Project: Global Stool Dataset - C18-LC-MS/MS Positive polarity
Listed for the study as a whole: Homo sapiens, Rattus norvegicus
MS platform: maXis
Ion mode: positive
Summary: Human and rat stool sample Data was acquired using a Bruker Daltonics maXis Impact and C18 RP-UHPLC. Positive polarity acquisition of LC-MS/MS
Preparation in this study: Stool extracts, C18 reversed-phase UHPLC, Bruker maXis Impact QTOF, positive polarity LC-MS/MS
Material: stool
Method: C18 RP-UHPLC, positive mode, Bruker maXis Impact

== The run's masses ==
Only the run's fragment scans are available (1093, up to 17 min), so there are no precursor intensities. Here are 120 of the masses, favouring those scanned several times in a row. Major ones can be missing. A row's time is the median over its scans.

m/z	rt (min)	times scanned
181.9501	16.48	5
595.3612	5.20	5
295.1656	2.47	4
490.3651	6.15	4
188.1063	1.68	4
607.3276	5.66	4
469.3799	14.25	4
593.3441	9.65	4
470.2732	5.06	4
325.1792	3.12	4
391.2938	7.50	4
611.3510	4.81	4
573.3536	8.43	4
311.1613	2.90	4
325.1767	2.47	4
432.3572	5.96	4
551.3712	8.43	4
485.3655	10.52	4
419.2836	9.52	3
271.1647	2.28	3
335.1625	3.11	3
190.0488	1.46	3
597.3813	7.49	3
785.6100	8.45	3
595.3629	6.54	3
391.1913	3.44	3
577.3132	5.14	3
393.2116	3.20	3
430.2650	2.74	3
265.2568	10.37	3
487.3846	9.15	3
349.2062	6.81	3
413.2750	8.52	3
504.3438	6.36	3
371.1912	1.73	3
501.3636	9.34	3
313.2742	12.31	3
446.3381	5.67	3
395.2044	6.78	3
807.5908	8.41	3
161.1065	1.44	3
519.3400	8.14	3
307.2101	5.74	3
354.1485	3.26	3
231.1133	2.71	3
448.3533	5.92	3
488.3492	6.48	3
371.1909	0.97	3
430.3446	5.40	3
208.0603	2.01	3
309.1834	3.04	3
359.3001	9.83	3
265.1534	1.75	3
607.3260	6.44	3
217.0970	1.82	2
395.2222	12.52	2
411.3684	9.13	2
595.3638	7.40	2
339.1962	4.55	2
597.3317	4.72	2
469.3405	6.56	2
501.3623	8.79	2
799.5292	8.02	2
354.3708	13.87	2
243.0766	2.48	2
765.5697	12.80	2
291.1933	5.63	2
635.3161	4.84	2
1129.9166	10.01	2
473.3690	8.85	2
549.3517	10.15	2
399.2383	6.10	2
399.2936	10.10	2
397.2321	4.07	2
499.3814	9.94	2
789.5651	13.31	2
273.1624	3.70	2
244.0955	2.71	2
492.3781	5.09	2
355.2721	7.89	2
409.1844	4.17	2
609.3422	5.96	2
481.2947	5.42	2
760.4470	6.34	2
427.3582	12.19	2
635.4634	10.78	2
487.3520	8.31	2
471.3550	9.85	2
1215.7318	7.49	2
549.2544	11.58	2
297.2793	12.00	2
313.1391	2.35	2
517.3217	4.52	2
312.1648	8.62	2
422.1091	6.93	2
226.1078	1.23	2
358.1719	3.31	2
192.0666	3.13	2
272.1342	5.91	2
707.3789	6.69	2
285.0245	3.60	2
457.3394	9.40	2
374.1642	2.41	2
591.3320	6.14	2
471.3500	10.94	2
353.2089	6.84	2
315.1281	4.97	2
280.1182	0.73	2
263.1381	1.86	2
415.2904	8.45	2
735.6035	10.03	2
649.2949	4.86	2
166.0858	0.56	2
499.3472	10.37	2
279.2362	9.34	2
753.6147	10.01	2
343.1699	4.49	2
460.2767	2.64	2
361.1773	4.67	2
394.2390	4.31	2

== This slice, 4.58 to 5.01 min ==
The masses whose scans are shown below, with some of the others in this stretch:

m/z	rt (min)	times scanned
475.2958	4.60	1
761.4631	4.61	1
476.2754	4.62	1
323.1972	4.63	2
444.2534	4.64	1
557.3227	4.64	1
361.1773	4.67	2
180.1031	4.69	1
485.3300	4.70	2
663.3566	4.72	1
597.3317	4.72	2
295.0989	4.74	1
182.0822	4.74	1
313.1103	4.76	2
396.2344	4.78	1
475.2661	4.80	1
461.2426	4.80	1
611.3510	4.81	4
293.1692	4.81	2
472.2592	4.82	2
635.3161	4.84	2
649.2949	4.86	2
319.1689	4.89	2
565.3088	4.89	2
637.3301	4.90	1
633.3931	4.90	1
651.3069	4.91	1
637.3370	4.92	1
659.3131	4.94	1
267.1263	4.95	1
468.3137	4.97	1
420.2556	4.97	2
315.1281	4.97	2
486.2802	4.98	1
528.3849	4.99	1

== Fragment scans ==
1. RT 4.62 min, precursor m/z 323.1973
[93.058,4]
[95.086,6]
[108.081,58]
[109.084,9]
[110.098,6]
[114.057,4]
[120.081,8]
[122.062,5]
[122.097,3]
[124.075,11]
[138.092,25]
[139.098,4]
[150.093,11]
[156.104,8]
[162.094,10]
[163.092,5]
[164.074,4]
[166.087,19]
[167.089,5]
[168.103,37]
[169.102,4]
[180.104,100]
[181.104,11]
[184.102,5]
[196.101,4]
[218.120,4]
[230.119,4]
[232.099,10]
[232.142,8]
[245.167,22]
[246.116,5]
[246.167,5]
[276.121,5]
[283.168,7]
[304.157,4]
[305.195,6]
Ion formula probably C17H27N2O4+. Another ion of the same compound would help confirm this.

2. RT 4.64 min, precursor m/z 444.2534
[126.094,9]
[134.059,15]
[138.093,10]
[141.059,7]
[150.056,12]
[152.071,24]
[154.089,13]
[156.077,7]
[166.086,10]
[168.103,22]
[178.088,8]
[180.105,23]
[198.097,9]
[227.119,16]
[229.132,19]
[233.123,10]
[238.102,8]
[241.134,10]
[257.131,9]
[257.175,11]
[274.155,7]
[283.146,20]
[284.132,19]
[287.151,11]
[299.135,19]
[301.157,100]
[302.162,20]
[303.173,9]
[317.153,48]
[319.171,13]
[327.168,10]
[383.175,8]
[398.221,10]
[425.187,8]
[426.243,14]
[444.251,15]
Neutral losses: H2O to 426.243. By mass alone: 152.071 C8H10NO2+. No formula scored well. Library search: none.

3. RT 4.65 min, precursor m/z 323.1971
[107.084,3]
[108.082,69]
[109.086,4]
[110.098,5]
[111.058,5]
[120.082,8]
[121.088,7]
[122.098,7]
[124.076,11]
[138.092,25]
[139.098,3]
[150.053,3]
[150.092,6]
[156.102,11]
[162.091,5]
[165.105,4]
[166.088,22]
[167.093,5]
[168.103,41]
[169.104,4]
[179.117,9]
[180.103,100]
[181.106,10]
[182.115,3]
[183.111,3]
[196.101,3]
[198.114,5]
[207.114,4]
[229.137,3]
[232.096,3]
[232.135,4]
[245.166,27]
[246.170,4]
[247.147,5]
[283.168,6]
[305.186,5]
Ion formula probably C17H27N2O4+.
Peak formulas, by exact mass: 305.186 C17H25N2O3+ (loss of H2O); 245.166 C15H21N2O+ (loss of C2H6O3); 179.117 C10H15N2O+; 168.103 C9H14NO2+; 162.091 C10H12NO+; 156.102 C8H14NO2+; 150.092 C9H12NO+; 138.092 C8H12NO+; 124.076 C7H10NO+; 108.082 C7H10N+

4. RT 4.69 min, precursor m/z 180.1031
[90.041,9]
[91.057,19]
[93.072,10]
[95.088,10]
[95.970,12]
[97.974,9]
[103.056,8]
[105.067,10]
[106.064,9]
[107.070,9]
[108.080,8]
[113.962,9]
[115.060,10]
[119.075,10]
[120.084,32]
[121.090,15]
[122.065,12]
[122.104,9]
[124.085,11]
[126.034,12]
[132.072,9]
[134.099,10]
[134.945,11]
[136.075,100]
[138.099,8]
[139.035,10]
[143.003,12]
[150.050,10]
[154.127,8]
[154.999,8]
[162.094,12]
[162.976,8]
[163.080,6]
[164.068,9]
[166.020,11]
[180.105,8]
Ion formula C10H14NO2+; adduct and structure open. This scan alone may not settle the call. Some main peaks are unassigned, so the spectrum may be mixed.

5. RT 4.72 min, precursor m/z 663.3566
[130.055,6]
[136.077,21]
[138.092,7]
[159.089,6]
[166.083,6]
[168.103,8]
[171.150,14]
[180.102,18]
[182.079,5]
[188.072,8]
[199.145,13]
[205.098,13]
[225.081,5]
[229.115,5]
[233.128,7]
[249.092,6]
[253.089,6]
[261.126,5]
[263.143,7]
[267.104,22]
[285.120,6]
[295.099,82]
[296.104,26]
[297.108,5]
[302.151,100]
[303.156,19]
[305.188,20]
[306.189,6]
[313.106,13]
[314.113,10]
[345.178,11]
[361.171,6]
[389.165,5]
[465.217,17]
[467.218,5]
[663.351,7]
[M+H]+ of C35H46N6O7; a weak lead is Tynorphin, CC(C)C(N)C(=O)NC(C(=O)NC(Cc1ccc(O)cc1)C(=O)N1CCCC1C(=O)NC(Cc1c[nH]c2ccccc12)C(=O)O)C(C)C or something close to it. Likely class: Polypeptides.
Peak formulas, by exact mass: 663.351 C35H47N6O7+ (precursor); 314.113 C16H16N3O4+; 285.120 C11H17N4O5+; 267.104 C6H15N6O6+; 263.143 C19H19O+; 261.126 C19H17O+; 233.128 C13H17N2O2+; 229.115 C5H17N4O6+; 225.081 C5H13N4O6+; 205.098 C11H13N2O2+; 199.145 C10H19N2O2+; 180.102 C10H14NO2+; 168.103 C9H14NO2+; 138.092 C8H12NO+
Structure candidates for C35H46N6O7 [M+H]+, most likely first: Tynorphin, CC(C)C(N)C(=O)NC(C(=O)NC(Cc1ccc(O)cc1)C(=O)N1CCCC1C(=O)NC(Cc1c[nH]c2ccccc12)C(=O)O)C(C)C, p=0.35; something else, p=0.65

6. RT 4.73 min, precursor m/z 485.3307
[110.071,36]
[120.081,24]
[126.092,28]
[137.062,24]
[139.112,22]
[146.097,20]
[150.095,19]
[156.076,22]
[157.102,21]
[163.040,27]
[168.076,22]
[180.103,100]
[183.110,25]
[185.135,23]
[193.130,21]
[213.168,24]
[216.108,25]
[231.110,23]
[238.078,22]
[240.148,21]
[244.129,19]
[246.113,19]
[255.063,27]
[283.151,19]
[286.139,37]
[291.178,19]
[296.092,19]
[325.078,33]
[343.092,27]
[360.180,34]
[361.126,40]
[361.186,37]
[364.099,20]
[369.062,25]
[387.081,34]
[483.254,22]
By mass alone: 146.097 C10H12N+, 126.092 C7H12NO+, 120.081 C8H10N+. Possible markers: 120.081 (phenylalanine immonium). No formula scored well. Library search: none.

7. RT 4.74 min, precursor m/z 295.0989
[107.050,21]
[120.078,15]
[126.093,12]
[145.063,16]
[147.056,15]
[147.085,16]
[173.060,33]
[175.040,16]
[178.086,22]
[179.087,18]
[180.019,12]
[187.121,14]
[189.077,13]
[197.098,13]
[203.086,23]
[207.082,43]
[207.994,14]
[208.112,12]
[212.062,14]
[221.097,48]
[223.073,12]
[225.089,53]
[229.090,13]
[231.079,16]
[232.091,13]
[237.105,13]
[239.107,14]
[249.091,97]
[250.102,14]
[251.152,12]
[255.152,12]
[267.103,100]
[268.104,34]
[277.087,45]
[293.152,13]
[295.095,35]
Ion formula probably C18H15O4+. This scan alone may not settle the call.
Peak formulas, by exact mass: 295.095 C18H15O4+ (precursor); 277.087 C18H13O3+ (loss of H2O); 267.103 C17H15O3+ (loss of CO); 249.091 C17H13O2+ (loss of CH2O2); 239.107 C16H15O2+ (loss of C2O2); 231.079 C17H11O+ (loss of CH2O2 + H2O); 225.089 C15H13O2+ (loss of C3H2O2); 223.073 C15H11O2+ (loss of C3H4O2); 221.097 C16H13O+ (loss of C2H2O3); 203.086 C16H11+ (loss of C2H4O4); 175.040 C10H7O3+; 173.060 C11H9O2+; 145.063 C10H9O+; 107.050 C7H7O+
Structure candidates for C18H14O4 [M+H]+, most likely first: HMTQ, C=C1c2ccc3c(c2CCC1O)C(=O)C(=O)c1c(C)coc1-3, p=0.10; something else, p=0.90

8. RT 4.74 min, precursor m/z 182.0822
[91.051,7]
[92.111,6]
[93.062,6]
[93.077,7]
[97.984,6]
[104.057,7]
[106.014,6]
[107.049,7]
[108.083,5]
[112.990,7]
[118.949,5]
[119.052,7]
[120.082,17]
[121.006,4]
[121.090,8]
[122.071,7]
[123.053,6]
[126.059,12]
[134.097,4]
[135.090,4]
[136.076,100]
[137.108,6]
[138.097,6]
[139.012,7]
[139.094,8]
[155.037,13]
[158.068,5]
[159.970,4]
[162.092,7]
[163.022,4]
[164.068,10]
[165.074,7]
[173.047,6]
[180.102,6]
C9H12NO3+; most likely C9H11NO3 as [M+H]+. No structure assigned.
Peak formulas, by exact mass: 136.076 C8H10NO+ (loss of CH2O2); 107.049 C7H7O+ (loss of C2H5NO2)

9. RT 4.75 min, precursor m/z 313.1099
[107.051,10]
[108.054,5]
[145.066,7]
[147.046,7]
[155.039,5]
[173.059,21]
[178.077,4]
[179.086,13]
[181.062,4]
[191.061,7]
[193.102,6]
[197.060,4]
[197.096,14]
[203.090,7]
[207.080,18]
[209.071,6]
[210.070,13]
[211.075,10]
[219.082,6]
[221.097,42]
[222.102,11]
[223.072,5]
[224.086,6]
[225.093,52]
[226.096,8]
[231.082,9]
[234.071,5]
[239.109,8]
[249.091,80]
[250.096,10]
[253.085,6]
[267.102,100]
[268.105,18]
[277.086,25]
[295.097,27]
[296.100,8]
C18H17O5+; most likely C18H16O5 as [M+H]+. No structure assigned.
Peak formulas, by exact mass: 295.097 C18H15O4+ (loss of H2O); 277.086 C18H13O3+ (loss of 2 H2O); 267.102 C17H15O3+ (loss of CH2O2); 253.085 C16H13O3+ (loss of C2H4O2); 249.091 C17H13O2+ (loss of CH2O2 + H2O); 231.082 C17H11O+; 221.097 C16H13O+ (loss of C2H4O4); 219.082 C16H11O+ (loss of C2H6O4); 211.075 C14H11O2+; 207.080 C15H11O+; 197.096 C14H13O+; 197.060 C13H9O2+; 193.102 C15H13+; 179.086 C14H11+; 173.059 C11H9O2+

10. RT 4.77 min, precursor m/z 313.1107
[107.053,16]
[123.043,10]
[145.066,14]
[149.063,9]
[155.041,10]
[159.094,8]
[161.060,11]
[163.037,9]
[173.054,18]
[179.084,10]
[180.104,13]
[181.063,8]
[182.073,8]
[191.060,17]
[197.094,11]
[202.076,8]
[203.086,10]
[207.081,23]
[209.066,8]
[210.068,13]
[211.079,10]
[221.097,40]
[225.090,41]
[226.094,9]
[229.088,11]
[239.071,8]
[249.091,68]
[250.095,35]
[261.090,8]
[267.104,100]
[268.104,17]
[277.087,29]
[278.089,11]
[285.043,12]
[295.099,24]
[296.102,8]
Neutral losses: H2O to 295.099, 2 H2O to 277.087, CH2O2 to 267.104. By mass alone: 173.054 C6H9N2O4+. No formula scored well. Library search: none.

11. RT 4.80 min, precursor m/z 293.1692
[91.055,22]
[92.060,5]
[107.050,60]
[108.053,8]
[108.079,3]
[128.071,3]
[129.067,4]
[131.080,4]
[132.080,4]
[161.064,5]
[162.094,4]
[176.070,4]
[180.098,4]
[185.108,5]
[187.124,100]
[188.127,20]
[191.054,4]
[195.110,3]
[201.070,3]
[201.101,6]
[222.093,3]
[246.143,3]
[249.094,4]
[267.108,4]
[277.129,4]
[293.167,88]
By mass alone: 107.050 C7H7O+, 91.055 C7H7+. Possible markers: 91.055 (benzyl or tropylium). No formula scored well. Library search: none.

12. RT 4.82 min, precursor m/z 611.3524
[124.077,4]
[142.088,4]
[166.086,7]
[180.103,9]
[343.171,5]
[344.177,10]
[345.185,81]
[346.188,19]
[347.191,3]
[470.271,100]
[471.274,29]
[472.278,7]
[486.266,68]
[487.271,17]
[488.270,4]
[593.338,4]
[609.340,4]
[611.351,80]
Candidate ion formulas, none certain: C31H51N2O10+, score 0.25. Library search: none.

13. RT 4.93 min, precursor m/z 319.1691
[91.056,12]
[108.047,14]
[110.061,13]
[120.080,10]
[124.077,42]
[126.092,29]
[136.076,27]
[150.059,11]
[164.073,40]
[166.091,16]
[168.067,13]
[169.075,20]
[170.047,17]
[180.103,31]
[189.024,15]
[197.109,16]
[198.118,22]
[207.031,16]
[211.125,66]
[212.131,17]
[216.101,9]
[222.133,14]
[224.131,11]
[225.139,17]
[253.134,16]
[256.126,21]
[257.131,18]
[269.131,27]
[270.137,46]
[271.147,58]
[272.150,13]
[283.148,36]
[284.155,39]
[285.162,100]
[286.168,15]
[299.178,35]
Neutral losses: 2 H2O to 283.148. By mass alone: 120.080 C8H10N+, 110.061 C6H8NO+. No formula scored well. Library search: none.

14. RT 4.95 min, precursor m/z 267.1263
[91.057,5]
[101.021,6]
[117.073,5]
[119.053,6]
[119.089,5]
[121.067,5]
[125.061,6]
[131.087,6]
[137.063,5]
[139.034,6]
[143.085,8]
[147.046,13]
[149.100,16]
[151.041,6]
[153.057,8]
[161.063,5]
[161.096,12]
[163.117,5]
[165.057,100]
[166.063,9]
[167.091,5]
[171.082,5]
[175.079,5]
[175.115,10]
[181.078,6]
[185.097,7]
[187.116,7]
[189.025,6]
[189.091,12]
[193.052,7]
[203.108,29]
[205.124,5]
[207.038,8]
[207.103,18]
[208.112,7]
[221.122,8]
Neutral losses: CH2O2 + H2O to 203.108. Candidate ion formulas, none certain: C11H23O5S+, score 0.81. If right, neutral C11H22O5S, [M+H]+. Assuming C11H23O5S+: assigned product ions: 221.122 C10H21O3S+, 207.103 C9H19O3S+, 205.124 C10H21O2S+, 203.108 C10H19O2S+, 193.052 C7H13O4S+, 187.116 C10H19OS+, 175.115 C9H19OS+, 175.079 C8H15O2S+, 167.091 C6H15O5+, 165.057 C6H13O3S+, 161.096 C11H13O+, 161.063 C7H13O2S+, 153.057 C5H13O3S+, 151.041 C5H11O3S+, 149.100 C7H17OS+, 147.046 C6H11O2S+, 143.085 C11H11+, 137.063 C5H13O2S+, 131.087 C7H15S+, 125.061 C7H9O2+, 121.067 C5H13OS+, 119.089 C6H15S+, 119.053 C5H11OS+, 117.073 C6H13S+, 91.057 C4H11S+. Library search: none.

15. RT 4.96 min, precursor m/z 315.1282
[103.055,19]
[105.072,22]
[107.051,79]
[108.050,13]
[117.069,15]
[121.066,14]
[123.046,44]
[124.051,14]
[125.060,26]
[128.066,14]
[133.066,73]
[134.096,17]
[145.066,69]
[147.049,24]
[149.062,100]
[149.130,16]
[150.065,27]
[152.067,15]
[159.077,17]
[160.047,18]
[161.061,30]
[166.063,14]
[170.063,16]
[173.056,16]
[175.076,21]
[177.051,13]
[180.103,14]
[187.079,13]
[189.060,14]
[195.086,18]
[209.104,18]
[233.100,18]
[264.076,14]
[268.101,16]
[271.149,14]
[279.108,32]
Neutral losses: 2 H2O to 279.108. By mass alone: 103.055 C8H7+. No formula scored well. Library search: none.

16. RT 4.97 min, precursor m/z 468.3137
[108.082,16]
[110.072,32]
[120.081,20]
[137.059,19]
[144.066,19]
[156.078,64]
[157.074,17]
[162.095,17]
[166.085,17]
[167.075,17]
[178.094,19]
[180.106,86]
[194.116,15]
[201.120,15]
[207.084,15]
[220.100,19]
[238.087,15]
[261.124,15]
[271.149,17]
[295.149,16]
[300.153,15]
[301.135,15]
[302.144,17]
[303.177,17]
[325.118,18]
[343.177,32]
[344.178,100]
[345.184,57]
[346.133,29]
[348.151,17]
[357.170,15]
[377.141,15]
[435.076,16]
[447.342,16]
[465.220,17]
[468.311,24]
By mass alone: 144.066 C6H10NO3+, 120.081 C8H10N+, 108.082 C7H10N+. Possible markers: 120.081 (phenylalanine immonium). No formula scored well. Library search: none.

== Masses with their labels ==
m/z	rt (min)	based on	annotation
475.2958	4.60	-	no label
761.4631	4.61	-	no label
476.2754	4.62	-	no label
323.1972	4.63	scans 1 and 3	tentatively C17H27N2O4+
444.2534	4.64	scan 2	no label
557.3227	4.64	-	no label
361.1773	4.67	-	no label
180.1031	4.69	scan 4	probably C10H14NO2+ (the spectrum may be mixed)
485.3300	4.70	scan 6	no label
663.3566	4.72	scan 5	tentatively Tynorphin or an isomer, C35H46N6O7 [M+H]+
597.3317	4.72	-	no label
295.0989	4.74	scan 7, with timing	probably [M+H-H2O]+ of the molecule that gives 313.1103 (C18H16O5)
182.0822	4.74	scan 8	probably C9H11NO3 [M+H]+
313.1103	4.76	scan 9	probably C18H16O5 [M+H]+
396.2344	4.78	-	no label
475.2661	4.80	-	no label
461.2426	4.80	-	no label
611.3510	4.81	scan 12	no label
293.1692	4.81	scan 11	no label
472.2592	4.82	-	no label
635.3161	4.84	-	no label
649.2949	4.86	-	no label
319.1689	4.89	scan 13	no label
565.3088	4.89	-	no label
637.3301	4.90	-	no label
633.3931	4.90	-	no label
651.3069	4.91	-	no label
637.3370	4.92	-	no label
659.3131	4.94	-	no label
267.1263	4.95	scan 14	no label
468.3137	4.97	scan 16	no label
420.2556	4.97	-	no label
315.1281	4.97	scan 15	no label
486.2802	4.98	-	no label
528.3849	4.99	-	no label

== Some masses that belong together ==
- At 4.76 min, 2 masses probably come from one molecule, C18H16O5: 313.1103 [M+H]+ and 295.0989 [M+H-H2O]+.